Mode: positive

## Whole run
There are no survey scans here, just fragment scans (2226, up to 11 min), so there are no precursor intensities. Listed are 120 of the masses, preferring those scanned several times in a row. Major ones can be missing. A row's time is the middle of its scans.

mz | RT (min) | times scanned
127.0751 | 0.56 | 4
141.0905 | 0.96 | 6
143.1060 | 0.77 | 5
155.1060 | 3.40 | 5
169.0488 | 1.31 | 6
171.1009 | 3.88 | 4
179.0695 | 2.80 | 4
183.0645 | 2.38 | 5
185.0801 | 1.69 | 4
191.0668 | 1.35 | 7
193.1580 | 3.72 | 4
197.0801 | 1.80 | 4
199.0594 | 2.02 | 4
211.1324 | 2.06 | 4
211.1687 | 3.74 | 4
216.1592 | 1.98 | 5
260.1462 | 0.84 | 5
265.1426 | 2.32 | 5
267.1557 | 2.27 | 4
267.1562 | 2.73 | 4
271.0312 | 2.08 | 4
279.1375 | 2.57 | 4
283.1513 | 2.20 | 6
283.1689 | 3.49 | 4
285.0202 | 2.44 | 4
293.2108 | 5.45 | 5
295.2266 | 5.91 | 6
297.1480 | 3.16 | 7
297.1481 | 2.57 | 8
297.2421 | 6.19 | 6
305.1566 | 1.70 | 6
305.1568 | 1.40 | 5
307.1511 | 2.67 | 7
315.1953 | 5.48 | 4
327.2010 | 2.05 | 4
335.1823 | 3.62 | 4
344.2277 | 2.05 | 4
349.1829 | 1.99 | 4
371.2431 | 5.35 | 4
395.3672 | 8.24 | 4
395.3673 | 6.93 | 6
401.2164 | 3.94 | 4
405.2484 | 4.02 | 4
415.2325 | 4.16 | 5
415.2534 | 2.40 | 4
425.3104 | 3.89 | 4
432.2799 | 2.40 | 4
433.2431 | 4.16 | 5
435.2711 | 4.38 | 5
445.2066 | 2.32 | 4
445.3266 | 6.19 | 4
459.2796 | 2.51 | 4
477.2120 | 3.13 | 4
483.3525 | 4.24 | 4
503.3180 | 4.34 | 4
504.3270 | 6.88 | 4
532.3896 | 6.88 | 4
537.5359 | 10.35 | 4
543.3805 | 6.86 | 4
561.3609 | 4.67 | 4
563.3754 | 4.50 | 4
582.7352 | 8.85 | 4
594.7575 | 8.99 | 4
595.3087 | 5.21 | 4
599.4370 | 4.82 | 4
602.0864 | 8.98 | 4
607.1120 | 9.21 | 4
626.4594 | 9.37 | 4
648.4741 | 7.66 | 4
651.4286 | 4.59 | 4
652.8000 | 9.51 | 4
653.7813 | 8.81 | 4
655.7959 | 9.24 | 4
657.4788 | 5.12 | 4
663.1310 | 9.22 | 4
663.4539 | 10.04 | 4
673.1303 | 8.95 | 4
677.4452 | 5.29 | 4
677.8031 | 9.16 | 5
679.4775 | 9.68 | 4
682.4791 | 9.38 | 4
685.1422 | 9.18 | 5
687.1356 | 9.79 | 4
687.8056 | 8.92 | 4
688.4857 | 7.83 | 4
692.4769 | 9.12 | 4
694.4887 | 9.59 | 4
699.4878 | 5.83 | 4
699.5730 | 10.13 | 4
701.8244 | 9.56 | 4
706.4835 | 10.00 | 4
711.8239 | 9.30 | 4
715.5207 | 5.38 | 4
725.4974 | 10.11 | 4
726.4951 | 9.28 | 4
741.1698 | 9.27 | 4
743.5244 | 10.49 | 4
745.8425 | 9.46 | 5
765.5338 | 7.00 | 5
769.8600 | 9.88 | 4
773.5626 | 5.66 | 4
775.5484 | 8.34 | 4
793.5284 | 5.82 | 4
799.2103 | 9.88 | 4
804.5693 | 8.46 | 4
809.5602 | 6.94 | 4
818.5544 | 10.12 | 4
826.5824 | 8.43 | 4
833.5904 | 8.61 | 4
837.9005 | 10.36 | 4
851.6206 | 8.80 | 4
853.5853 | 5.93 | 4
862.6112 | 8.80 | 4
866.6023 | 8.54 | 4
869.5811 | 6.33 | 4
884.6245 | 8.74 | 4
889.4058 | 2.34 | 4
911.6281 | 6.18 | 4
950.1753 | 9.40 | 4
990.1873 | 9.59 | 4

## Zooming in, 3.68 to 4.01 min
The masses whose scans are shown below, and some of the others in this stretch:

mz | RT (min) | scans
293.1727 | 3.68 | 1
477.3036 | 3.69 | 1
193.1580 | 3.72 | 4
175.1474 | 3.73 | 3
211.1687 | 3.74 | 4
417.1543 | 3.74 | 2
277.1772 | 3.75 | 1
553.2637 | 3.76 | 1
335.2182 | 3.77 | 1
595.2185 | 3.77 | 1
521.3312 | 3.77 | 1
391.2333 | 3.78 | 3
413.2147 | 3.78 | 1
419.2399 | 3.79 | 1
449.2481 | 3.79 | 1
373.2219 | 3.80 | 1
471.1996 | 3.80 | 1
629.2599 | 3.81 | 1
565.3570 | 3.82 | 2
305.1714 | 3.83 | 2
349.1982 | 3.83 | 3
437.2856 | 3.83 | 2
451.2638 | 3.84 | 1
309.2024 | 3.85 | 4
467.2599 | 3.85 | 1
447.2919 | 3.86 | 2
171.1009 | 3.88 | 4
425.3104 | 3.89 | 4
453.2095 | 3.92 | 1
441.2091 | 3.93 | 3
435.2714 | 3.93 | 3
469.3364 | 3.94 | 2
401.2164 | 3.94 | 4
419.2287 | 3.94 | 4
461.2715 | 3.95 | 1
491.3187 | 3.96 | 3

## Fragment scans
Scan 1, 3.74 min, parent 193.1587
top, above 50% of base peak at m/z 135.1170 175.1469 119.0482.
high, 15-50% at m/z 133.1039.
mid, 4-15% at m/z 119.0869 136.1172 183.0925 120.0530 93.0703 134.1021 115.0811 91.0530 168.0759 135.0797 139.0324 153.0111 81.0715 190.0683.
Ion C13H21O+, likely [M+H]+ of C13H20O; structure open. A better scan would help confirm this.
Structure candidates for C13H20O [M+H]+, most likely first: 0.08 1-(3-methyl-6-prop-1-en-2-ylcyclohex-2-en-1-yl)propan-2-one, C=C(C)C1CCC(C)=CC1CC(C)=O | 0.07 CC(=O)CCC1=C(C)C=CCC1(C)C | 0.85 something else
Assigned peaks: m/z 91.0530 C7H7+ | m/z 93.0703 C7H9+ | m/z 135.0797 C9H11O+ loss of C4H10 | m/z 135.1170 C10H15+ loss of C3H6O | m/z 175.1469 C13H19+ loss of H2O

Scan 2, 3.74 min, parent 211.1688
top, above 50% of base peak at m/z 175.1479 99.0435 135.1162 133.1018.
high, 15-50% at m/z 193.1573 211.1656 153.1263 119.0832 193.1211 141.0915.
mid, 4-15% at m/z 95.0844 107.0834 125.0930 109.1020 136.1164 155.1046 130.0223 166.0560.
Ion C13H23O2+, likely [M+H]+ of C13H22O2; structure open. A better scan would help confirm this.
Assigned peaks: m/z 95.0844 C7H11+ | m/z 99.0435 C5H7O2+ | m/z 135.1162 C10H15+ loss of C3H8O2 | m/z 153.1263 C10H17O+ loss of C3H6O | m/z 175.1479 C13H19+ loss of 2 H2O | m/z 193.1573 C13H21O+ loss of H2O

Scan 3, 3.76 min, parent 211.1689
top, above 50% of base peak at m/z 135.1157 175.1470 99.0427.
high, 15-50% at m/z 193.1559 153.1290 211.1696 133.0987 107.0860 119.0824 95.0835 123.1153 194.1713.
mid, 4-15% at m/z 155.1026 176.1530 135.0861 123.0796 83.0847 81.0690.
The ion is C13H23O2+.
Structure candidates for C13H22O2 [M+H]+, most likely first: 0.04 Octahydro-2,5,5,8a-tetramethyl-7H-1-benzopyran-7-one, CC1CCC2C(C)(C)CC(=O)CC2(C)O1 | 0.04 6-methyl-2-(2-oxopropyl)-3-propan-2-ylcyclohexan-1-one, CC(=O)CC1C(=O)C(C)CCC1C(C)C | 0.03 9-pentyl-1-oxaspiro[4.4]nonan-2-one, CCCCCC1CCCC12CCC(=O)O2 | 0.89 something else
Assigned peaks: m/z 81.0690 C6H9+ | m/z 83.0847 C6H11+ | m/z 99.0427 C5H7O2+ | m/z 107.0860 C8H11+ | m/z 123.0796 C8H11O+ loss of C5H12O | m/z 135.1157 C10H15+ loss of C3H8O2 | m/z 175.1470 C13H19+ loss of 2 H2O | m/z 211.1696 C13H23O2+ precursor

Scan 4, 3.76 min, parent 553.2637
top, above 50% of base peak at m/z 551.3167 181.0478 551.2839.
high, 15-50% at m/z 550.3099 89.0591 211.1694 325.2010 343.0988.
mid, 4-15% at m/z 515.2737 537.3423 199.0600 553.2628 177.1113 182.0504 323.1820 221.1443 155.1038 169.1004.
Low-mass fragments fit 169.1004 C13H13+, 89.0591 C4H9O2+.

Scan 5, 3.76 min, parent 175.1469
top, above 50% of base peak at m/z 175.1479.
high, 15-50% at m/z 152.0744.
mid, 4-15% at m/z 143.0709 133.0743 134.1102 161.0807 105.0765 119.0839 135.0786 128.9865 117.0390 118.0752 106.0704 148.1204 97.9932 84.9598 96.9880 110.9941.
Precursor loses C4H8 to 119.0839.

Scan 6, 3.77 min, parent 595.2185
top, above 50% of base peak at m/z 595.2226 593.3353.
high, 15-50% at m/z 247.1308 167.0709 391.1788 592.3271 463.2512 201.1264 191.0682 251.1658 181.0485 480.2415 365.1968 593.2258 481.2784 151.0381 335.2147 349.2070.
Unassigned.

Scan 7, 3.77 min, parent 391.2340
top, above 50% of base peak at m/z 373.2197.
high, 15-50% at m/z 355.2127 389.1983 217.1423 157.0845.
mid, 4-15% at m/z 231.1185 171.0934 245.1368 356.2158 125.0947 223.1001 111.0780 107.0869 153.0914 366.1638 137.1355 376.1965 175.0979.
Best ion formula, uncertain: C19H35O8+. A better scan would help confirm this.
Structure candidates for C19H34O8 [M+H]+, most likely first: 0.13 CCC(CC(C)C(=O)OCC(O)COC(=O)CCCCCCO)C(=O)OC | 0.87 something else
Assigned peaks: m/z 125.0947 C8H13O+ | m/z 157.0845 C8H13O3+ | m/z 217.1423 C11H21O4+ | m/z 245.1368 C12H21O5+ | m/z 373.2197 C19H33O7+ loss of H2O

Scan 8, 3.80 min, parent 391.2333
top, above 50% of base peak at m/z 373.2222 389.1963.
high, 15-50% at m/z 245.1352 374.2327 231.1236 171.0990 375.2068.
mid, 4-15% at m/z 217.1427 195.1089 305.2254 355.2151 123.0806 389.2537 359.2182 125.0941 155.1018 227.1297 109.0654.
Best ion formula, uncertain: C19H35O8+. A better scan would help confirm this.

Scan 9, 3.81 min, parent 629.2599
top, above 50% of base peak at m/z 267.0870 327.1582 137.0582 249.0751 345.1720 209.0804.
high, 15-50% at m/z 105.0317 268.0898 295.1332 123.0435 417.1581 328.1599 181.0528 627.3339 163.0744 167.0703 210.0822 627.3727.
Low-mass fragments fit 167.0703 C9H11O3+, 123.0435 C7H7O2+.

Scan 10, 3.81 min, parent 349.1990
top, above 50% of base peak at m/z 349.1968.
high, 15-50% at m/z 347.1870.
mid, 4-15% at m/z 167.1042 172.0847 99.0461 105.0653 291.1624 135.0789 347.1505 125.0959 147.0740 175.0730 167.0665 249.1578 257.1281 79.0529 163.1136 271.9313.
Low-mass fragments fit 125.0959 C8H13O+, 105.0653 C3H9N2O2+.

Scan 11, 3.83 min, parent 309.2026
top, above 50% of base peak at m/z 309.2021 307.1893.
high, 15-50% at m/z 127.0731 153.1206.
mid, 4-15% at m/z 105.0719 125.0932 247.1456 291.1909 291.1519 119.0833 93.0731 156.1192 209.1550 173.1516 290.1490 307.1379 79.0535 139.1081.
Precursor loses H2O to 291.1909. Low-mass fragments fit 79.0535 C6H7+.

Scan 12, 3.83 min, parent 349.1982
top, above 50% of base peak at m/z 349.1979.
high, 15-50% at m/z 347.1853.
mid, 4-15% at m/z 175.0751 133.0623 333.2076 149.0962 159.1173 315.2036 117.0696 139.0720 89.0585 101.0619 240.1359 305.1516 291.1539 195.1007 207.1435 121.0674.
Best ion formula, uncertain: C18H30NaO5+. A better scan would help confirm this.

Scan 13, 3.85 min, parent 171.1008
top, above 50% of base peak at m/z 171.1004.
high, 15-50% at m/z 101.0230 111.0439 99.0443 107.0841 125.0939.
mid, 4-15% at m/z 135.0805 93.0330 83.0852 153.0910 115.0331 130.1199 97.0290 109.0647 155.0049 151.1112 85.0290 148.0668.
Ion C9H15O3+, likely [M+H]+ of C9H14O3; structure open.
Assigned peaks: m/z 83.0852 C6H11+ loss of C3H4O3 | m/z 85.0290 C4H5O2+ loss of C5H10O | m/z 93.0330 C6H5O+ | m/z 99.0443 C5H7O2+ loss of C4H8O | m/z 101.0230 C4H5O3+ loss of C5H10 | m/z 107.0841 C8H11+ loss of CH2O2 + H2O | m/z 109.0647 C7H9O+ loss of C2H6O2 | m/z 111.0439 C6H7O2+ loss of C3H8O | m/z 135.0805 C9H11O+ loss of 2 H2O | m/z 153.0910 C9H13O2+ loss of H2O | m/z 171.1004 C9H15O3+ precursor

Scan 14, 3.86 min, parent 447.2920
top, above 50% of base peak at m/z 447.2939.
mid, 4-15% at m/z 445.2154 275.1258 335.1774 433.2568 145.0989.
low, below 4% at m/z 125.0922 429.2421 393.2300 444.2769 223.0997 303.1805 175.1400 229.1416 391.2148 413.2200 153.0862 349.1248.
No confident match or formula.

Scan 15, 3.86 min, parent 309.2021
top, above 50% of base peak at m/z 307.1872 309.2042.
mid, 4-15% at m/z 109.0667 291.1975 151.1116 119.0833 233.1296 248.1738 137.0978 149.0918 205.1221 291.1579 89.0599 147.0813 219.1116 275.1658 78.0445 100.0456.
Low-mass fragments fit 149.0918 C5H13N2O3+, 89.0599 C4H9O2+.

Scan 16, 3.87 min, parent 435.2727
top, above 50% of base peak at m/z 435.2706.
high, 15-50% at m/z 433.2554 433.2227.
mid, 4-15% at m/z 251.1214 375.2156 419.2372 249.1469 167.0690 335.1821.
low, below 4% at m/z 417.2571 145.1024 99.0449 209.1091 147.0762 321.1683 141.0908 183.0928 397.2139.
Best ion formula, uncertain: C23H40NaO6+. A better scan would help confirm this.

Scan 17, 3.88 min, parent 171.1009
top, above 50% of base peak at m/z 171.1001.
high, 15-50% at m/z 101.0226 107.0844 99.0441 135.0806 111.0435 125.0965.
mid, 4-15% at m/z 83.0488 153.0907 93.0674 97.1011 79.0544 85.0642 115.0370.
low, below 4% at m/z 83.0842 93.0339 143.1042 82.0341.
Ion C9H15O3+, likely [M+H]+ of C9H14O3; structure open.
Assigned peaks: m/z 79.0544 C6H7+ loss of C3H8O3 | m/z 83.0488 C5H7O+ loss of C4H8O2 | m/z 83.0842 C6H11+ loss of C3H4O3 | m/z 85.0642 C5H9O+ loss of C4H6O2 | m/z 93.0339 C6H5O+ | m/z 97.1011 C7H13+ loss of C2H2O3 | m/z 99.0441 C5H7O2+ loss of C4H8O | m/z 101.0226 C4H5O3+ loss of C5H10 | m/z 107.0844 C8H11+ loss of CH2O2 + H2O | m/z 111.0435 C6H7O2+ loss of C3H8O | m/z 125.0965 C8H13O+ loss of CH2O2 | m/z 135.0806 C9H11O+ loss of 2 H2O | m/z 153.0907 C9H13O2+ loss of H2O | m/z 171.1001 C9H15O3+ precursor

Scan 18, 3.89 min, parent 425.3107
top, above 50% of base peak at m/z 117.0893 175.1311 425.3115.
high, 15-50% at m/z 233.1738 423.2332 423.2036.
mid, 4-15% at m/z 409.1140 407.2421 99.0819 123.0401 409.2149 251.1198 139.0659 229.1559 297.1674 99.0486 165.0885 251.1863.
Best ion formula, uncertain: C21H45O8+. Some main peaks are unassigned, so the spectrum may be mixed.

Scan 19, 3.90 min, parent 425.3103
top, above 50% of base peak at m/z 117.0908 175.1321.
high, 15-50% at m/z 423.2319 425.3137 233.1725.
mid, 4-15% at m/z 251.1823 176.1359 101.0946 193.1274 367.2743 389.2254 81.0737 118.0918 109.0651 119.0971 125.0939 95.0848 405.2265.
Likely PPG (7), CC(O)COC(C)COC(C)COC(C)COC(C)COC(C)COC(C)CO (C21H44O8, [M+H]+). A better scan would help confirm this.
Structure candidates for C21H44O8 [M+H]+, most likely first: 0.77 PPG (7), CC(O)COC(C)COC(C)COC(C)COC(C)COC(C)COC(C)CO | 0.09 CC(O)COCC(C)OCC(C)OCC(C)OCC(C)OCC(C)OCC(C)O | 0.14 something else
Assigned peaks: m/z 95.0848 C7H11+ | m/z 109.0651 C7H9O+ | m/z 117.0908 C6H13O2+ | m/z 175.1321 C9H19O3+ | m/z 425.3137 C21H45O8+ precursor

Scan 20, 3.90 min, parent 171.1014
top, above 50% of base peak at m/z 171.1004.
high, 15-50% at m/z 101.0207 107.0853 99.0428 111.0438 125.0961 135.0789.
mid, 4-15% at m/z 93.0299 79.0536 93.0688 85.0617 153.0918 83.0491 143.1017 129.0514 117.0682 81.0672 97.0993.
Ion C9H15O3+, likely [M+H]+ of C9H14O3; structure open. A better scan would help confirm this.
Structure candidates for C9H14O3 [M+H]+, most likely first: 0.10 4-methoxy-2-propyl-2,3-dihydropyran-6-one, CCCC1CC(OC)=CC(=O)O1 | 0.90 something else
Assigned peaks: m/z 79.0536 C6H7+ loss of C3H8O3 | m/z 83.0491 C5H7O+ loss of C4H8O2 | m/z 93.0688 C7H9+ loss of C2H6O3 | m/z 99.0428 C5H7O2+ loss of C4H8O | m/z 107.0853 C8H11+ loss of CH2O2 + H2O | m/z 111.0438 C6H7O2+ loss of C3H8O | m/z 125.0961 C8H13O+ loss of CH2O2 | m/z 135.0789 C9H11O+ loss of 2 H2O | m/z 171.1004 C9H15O3+ precursor

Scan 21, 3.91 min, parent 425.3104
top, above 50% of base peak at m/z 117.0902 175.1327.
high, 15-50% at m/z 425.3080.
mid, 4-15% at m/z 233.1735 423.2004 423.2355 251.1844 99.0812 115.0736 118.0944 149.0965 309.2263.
Likely PPG (7), CC(O)COC(C)COC(C)COC(C)COC(C)COC(C)COC(C)CO (C21H44O8, [M+H]+). A better scan would help confirm this.
Structure candidates for C21H44O8 [M+H]+, most likely first: 0.77 PPG (7), CC(O)COC(C)COC(C)COC(C)COC(C)COC(C)COC(C)CO | 0.09 CC(O)COCC(C)OCC(C)OCC(C)OCC(C)OCC(C)OCC(C)O | 0.14 something else
Assigned peaks: m/z 117.0902 C6H13O2+ | m/z 175.1327 C9H19O3+ | m/z 233.1735 C12H25O4+ | m/z 251.1844 C12H27O5+ | m/z 309.2263 C15H33O6+ | m/z 425.3080 C21H45O8+ precursor

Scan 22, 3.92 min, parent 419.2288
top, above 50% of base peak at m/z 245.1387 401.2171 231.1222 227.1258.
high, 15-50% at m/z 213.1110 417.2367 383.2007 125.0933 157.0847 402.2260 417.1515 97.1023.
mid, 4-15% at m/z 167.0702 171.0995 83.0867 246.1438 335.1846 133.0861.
Best ion formula, uncertain: C21H31N4O5+. A better scan would help confirm this.
Assigned peaks: m/z 157.0847 C8H13O3+ | m/z 167.0702 C9H11O3+ | m/z 213.1110 C11H17O4+ | m/z 245.1387 C13H17N4O+ | m/z 401.2171 C21H29N4O4+ loss of H2O | m/z 402.2260 C21H30N4O4+•

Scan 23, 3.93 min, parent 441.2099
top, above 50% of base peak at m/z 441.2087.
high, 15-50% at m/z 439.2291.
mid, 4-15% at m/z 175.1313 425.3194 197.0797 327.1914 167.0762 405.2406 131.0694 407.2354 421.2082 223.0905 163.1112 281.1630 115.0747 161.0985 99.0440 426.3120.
The ion is C20H34NaO9+. This ion alone may not settle the call.

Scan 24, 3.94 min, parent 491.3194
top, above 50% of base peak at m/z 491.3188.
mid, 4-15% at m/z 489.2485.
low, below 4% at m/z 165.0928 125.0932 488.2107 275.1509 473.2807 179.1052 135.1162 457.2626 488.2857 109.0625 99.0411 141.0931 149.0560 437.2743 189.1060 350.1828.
Low-mass fragments fit 135.1162 C10H15+.

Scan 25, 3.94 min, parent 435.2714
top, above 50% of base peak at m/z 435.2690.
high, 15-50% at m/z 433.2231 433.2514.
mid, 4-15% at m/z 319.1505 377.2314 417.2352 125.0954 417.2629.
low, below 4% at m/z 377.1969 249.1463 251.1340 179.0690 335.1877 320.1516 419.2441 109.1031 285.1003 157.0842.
Best ion formula, uncertain: C23H40NaO6+. A better scan would help confirm this.

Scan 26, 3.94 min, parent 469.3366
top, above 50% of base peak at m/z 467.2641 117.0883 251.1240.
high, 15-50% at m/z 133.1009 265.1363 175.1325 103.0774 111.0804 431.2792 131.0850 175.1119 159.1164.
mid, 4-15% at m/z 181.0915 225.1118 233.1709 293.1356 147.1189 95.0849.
Low-mass fragments fit 159.1164 C12H15+, 133.1009 C10H13+, 131.0850 C10H11+, 111.0804 C7H11O+, 95.0849 C7H11+.

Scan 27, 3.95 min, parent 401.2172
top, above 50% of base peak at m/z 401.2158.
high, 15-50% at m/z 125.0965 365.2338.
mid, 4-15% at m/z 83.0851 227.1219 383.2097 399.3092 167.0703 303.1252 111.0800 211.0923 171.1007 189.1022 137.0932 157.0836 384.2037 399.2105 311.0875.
Best ion formula, uncertain: C20H33O8+.

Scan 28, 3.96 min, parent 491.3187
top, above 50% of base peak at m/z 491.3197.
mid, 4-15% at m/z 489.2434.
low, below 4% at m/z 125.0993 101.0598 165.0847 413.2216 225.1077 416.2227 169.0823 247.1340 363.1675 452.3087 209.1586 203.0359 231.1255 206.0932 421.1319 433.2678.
Low-mass fragments fit 101.0598 C5H9O2+.

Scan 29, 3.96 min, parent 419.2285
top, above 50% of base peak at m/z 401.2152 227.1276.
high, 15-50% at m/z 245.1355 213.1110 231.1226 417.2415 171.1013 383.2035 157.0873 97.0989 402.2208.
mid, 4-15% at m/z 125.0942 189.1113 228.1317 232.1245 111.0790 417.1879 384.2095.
Best ion formula, uncertain: C20H35O9+.
Assigned peaks: m/z 111.0790 C7H11O+ | m/z 171.1013 C9H15O3+ | m/z 189.1113 C9H17O4+ | m/z 213.1110 C11H17O4+ | m/z 227.1276 C12H19O4+ | m/z 231.1226 C11H19O5+ | m/z 383.2035 C20H31O7+ loss of 2 H2O | m/z 401.2152 C20H33O8+ loss of H2O

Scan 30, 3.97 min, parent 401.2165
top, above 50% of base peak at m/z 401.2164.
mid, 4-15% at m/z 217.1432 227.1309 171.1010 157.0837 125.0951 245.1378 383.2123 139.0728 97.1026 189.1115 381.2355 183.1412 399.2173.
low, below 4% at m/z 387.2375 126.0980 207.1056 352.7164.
Best ion formula, uncertain: C20H33O8+.

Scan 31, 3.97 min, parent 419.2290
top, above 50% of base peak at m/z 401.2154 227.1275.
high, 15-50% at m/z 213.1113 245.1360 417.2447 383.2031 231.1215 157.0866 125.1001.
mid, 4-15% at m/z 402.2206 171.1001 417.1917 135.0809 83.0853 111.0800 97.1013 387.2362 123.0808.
Formula candidates: C20H35O9+, score 0.72; C21H31N4O5+, score 0.27. The first would be C20H34O9 as [M+H]+. Assuming C20H35O9+: fragments: 401.2154 C20H33O8+, 383.2031 C20H31O7+, 231.1215 C11H19O5+, 227.1275 C12H19O4+, 213.1113 C11H17O4+, 171.1001 C9H15O3+, 123.0808 C8H11O+, 111.0800 C7H11O+, 97.1013 C7H13+, 83.0853 C6H11+.

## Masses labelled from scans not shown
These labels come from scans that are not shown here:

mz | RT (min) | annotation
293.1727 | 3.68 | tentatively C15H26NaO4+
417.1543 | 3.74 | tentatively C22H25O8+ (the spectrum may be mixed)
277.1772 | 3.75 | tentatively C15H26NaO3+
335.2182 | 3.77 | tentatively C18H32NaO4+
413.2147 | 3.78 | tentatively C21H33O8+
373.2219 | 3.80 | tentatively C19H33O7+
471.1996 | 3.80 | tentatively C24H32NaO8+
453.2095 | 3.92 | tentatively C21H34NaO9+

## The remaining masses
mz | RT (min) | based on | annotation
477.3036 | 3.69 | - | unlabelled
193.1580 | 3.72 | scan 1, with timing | probably [M+H-H2O]+ of the molecule that gives 211.1687 (C13H22O2)
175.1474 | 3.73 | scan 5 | unlabelled
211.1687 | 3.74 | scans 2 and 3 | probably C13H22O2 [M+H]+
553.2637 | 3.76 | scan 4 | unlabelled
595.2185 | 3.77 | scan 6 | unlabelled
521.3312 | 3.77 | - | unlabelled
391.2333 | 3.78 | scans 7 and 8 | tentatively C19H35O8+
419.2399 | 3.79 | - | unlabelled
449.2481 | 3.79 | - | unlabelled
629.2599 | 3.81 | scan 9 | unlabelled
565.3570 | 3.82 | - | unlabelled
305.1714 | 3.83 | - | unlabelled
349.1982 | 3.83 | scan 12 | tentatively C18H30NaO5+
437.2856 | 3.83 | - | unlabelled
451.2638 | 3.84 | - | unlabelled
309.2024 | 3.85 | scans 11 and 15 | unlabelled
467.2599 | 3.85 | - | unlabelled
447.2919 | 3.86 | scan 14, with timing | probably [M+Na]+ of the molecule that gives 425.3104 (likely PPG (7)), usually a lab contaminant
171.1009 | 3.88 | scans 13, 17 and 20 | probably C9H14O3 [M+H]+
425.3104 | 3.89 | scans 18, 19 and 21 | likely PPG (7), C21H44O8 [M+H]+, usually a lab contaminant
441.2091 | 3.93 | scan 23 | probably C20H34NaO9+
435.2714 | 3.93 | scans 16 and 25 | tentatively C23H40NaO6+
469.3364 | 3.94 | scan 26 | unlabelled
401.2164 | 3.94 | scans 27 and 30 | tentatively C20H33O8+
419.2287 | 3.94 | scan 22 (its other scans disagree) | tentatively C21H31N4O5+
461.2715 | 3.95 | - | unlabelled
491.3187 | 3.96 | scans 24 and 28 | unlabelled

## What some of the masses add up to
- At 3.74 min, 2 masses probably come from one molecule, C13H22O2: 211.1687 [M+H]+ and 193.1580 [M+H-H2O]+.
- At 3.89 min, 2 masses probably come from one molecule, likely PPG (7) (C21H44O8), usually a lab contaminant: 425.3104 [M+H]+ and 447.2919 [M+Na]+.